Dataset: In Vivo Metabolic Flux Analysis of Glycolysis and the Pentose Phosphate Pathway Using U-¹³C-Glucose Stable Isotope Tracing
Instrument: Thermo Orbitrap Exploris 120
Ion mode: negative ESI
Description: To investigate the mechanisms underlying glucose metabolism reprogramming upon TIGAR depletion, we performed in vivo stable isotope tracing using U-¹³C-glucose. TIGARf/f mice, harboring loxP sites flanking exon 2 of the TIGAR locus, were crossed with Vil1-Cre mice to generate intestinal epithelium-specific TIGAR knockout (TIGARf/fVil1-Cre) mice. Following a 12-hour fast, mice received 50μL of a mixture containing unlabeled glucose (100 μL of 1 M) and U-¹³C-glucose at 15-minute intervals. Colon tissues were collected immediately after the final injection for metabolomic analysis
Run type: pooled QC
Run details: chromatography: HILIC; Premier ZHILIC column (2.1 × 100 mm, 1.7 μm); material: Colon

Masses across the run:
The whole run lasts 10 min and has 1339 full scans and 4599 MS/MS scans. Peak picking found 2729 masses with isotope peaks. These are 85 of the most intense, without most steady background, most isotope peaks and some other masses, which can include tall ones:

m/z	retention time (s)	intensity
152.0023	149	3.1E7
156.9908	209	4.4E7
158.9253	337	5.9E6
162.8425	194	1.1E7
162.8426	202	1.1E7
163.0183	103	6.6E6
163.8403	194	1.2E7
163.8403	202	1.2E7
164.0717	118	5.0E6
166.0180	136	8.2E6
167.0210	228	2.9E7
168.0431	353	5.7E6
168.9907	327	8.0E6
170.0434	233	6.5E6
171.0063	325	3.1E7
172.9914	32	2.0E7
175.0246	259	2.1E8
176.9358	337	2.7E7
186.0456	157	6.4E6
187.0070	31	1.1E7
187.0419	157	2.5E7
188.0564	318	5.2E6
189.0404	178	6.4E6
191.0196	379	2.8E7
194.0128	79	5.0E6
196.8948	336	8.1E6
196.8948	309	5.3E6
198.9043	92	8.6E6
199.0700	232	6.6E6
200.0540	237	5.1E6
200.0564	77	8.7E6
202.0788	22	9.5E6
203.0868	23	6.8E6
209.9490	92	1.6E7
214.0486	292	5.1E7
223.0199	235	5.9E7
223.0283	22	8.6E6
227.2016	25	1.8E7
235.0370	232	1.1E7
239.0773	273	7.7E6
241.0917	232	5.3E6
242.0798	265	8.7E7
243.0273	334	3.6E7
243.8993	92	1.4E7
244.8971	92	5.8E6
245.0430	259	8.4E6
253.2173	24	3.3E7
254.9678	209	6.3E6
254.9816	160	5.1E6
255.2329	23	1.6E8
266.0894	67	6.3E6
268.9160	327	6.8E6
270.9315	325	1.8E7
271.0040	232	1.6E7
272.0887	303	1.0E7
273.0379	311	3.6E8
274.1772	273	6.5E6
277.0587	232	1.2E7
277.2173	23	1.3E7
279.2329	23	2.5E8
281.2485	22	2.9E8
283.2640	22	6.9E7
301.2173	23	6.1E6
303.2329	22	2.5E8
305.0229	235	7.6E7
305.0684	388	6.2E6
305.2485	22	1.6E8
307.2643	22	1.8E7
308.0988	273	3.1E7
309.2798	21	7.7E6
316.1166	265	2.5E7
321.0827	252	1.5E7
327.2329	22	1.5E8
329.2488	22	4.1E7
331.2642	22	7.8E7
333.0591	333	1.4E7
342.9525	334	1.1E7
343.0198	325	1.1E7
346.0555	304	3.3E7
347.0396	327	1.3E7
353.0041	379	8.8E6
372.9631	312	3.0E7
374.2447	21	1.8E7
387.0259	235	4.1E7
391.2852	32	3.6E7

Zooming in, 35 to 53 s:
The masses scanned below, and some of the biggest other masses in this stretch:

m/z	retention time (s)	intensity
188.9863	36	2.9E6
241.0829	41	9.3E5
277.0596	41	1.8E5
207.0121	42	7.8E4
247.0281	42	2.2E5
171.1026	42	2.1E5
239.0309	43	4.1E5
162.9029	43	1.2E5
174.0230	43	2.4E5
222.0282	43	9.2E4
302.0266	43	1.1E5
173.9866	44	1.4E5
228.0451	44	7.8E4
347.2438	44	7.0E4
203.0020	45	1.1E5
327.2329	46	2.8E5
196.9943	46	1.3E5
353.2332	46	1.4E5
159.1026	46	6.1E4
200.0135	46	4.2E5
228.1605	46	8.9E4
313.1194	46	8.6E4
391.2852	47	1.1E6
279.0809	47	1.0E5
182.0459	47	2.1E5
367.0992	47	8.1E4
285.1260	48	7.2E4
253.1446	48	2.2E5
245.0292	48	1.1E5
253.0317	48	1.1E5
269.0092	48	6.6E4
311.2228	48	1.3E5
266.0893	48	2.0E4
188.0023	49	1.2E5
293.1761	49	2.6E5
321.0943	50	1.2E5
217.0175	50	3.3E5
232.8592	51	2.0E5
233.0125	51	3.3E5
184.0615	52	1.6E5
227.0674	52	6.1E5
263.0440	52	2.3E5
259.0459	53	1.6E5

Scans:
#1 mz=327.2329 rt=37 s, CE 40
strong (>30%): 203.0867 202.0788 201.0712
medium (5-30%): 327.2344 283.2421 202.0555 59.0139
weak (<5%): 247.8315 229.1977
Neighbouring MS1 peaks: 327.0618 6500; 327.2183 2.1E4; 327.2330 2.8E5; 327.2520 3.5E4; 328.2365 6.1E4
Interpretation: Ion formula C22H31O2-; adduct and structure open. May be an in-source fragment. Some main peaks are unassigned, so the spectrum may be mixed.

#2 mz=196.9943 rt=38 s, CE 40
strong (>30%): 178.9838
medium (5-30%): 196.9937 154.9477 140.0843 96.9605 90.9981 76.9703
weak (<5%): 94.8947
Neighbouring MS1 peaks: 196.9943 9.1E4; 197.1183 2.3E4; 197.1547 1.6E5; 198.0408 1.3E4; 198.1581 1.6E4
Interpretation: Tentative formulas, best first: C5H9O4S2- 0.57. Top candidate: [M-H]- of C5H10O4S2. Under C5H9O4S2-: fragments: 178.9838 C5H7O3S2-, 154.9477 C2H3O4S2-, 96.9605 HO4S-, 76.9703 CHO2S-. Neutral losses: H2O to 178.9838. The spectrum may be mixed.

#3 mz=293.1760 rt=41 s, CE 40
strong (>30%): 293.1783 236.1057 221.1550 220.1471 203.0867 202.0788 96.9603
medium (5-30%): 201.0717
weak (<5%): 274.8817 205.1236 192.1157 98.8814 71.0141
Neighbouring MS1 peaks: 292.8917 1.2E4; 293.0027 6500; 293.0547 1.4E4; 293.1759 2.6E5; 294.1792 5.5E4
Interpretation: Tentative composition C17H25O4-. Some main peaks are unassigned, so the spectrum may be mixed.

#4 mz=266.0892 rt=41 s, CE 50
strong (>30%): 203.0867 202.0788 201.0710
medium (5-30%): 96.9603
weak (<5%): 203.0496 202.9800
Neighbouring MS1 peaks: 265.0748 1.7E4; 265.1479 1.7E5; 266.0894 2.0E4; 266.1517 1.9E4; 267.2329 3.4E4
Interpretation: Tentative composition C10H12N5O4-. Some main peaks are unassigned, so the spectrum may be mixed. The spectrum may be mixed.

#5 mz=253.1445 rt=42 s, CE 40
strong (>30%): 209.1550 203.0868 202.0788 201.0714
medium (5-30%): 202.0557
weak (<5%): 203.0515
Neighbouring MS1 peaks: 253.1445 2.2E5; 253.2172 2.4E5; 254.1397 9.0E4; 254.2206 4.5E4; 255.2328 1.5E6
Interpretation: Ion formula C14H21O4-; adduct and structure open. A better scan would help confirm this. Some main peaks are unassigned, so the spectrum may be mixed. The spectrum may be mixed.

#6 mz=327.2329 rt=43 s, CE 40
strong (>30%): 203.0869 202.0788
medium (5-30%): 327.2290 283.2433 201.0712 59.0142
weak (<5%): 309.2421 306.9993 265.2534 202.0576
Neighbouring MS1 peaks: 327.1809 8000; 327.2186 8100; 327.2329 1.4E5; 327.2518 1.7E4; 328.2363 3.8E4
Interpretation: Ion formula C22H31O2-; adduct and structure open. May be an in-source fragment. Some main peaks are unassigned, so the spectrum may be mixed.

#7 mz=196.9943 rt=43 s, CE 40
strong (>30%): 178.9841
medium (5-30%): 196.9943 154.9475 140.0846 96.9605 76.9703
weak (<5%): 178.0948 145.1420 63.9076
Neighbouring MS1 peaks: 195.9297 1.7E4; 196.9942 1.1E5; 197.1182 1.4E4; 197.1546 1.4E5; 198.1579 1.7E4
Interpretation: Tentative formulas, best first: C5H9O4S2- 0.51. Top candidate: [M-H]- of C5H10O4S2. Under C5H9O4S2-: assigned product ions: 178.9841 C5H7O3S2-, 154.9475 C2H3O4S2-, 96.9605 HO4S-, 76.9703 CHO2S-. Neutral losses: H2O to 178.9841. The spectrum may be mixed.

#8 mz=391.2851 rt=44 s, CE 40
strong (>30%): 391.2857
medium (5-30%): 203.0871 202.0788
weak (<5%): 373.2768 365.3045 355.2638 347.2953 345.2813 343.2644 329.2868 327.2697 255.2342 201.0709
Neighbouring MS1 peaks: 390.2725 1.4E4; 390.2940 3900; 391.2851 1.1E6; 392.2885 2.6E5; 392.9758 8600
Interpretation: Ion formula C24H39O4-; adduct and structure open.

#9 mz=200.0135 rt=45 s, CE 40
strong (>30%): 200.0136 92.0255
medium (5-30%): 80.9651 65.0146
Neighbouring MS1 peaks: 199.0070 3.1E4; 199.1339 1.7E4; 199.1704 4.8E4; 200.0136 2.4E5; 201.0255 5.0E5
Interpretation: C6H6N3O3S-; most likely C6H7N3O3S as [M-H]-. No structure assigned. Estimated probability 0.99.
Fragment ions: 65.0146: C3HN2- | 80.9651: HO3S- | 92.0255: C4H2N3- | 200.0136: C6H6N3O3S- (precursor)

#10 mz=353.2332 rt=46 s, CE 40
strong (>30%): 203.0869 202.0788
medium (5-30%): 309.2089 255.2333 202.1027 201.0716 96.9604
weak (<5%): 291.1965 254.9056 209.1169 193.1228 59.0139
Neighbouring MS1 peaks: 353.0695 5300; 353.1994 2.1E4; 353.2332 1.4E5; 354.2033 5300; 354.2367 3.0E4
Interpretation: Tentative composition C20H33O5-. The call may need more than this one scan. Some main peaks are unassigned, so the spectrum may be mixed.

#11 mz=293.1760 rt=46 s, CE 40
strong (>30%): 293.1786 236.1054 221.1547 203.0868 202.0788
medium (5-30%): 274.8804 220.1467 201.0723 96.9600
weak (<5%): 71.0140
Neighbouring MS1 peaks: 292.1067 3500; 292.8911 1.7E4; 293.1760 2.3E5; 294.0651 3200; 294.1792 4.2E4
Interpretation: Tentative composition C17H25O4-. Some main peaks are unassigned, so the spectrum may be mixed.

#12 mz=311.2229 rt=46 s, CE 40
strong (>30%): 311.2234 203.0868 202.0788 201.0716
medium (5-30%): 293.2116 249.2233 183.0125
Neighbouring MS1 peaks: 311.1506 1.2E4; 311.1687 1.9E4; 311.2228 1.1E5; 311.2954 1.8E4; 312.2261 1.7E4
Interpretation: Ion formula C18H31O4-; adduct and structure open. Some main peaks are unassigned, so the spectrum may be mixed.

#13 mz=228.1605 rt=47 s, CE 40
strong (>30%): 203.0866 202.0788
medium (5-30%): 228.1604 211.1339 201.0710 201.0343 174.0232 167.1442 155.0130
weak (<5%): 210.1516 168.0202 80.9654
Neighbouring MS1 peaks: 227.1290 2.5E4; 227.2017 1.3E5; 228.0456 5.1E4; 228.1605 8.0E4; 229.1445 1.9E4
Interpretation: C12H22NO3-; most likely C12H23NO3 as [M-H]-. No structure assigned. Some main peaks are unassigned, so the spectrum may be mixed.

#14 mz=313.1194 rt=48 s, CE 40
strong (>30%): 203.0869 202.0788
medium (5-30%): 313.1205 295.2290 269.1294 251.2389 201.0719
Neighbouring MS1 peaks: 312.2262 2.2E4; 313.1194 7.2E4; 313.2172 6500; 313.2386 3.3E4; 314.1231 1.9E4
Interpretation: Tentative formulas, best first: C17H17N2O4- 0.95. Top candidate: [M-H]- of C17H18N2O4.

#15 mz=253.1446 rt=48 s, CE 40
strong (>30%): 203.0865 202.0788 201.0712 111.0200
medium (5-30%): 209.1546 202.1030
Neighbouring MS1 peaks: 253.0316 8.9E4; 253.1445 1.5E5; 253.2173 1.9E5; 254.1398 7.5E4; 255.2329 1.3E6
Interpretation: No annotation. The spectrum may be mixed.

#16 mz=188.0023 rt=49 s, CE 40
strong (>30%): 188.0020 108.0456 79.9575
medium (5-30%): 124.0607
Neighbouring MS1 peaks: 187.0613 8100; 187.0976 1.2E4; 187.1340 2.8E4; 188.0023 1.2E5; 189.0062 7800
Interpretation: C6H6NO4S-; most likely C6H7NO4S as [M-H]-. No structure assigned. Estimated probability 0.91.
Fragment ions: 108.0456: C6H6NO- loss of SO3 | 188.0020: C6H6NO4S- (precursor)
Structure candidates for C6H7NO4S [M-H]-, most likely first: Cc1ccc(OS(=O)(=O)O)cn1 (in silico): 0.12 | 2-Aminophenyl sulfate, Nc1ccccc1OS(=O)(=O)O: 0.08 | 2-aminophenol-4-sulfonic acid, Nc1cc(S(=O)(=O)O)ccc1O: 0.07 | not listed: 0.73

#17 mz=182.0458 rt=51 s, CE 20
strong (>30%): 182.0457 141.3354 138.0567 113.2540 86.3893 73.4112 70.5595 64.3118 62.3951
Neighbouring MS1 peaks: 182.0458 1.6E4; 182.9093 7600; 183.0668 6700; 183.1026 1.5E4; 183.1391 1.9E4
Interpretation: Ion formula C8H8NO4-; adduct and structure open. A better scan would help confirm this. Some main peaks are unassigned, so the spectrum may be mixed.

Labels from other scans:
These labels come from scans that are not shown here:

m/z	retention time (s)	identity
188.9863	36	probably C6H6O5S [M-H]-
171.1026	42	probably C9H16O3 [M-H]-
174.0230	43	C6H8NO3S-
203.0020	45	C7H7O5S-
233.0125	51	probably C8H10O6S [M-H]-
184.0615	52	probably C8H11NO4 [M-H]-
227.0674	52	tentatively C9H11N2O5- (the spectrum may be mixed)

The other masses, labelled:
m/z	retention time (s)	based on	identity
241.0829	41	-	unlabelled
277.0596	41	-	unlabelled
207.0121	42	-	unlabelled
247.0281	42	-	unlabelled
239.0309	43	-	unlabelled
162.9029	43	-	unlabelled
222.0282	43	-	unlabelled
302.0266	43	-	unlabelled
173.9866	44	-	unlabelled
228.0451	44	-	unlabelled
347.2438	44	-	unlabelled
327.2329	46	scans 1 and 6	probably C22H31O2- (the spectrum may be mixed)
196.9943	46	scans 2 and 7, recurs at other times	unlabelled (perhaps background, or a peak's tail)
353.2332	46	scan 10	tentatively C20H33O5- (the spectrum may be mixed)
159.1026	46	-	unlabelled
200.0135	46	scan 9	probably C6H7N3O3S [M-H]-
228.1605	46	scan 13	probably C12H23NO3 [M-H]- (the spectrum may be mixed)
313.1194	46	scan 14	unlabelled
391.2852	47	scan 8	probably C24H39O4-
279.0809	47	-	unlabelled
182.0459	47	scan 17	probably C8H8NO4- (the spectrum may be mixed)
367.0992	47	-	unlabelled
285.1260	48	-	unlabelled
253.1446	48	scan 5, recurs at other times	probably C14H21O4- (the spectrum may be mixed) (perhaps background, or a peak's tail)
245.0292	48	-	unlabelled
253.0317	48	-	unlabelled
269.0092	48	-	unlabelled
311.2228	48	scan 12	probably C18H31O4- (the spectrum may be mixed)
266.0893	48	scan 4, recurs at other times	tentatively C10H12N5O4- (the spectrum may be mixed) (perhaps background, or a peak's tail)
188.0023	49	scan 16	probably C6H7NO4S [M-H]-
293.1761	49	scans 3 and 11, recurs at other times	tentatively C17H25O4- (the spectrum may be mixed) (perhaps background, or a peak's tail)
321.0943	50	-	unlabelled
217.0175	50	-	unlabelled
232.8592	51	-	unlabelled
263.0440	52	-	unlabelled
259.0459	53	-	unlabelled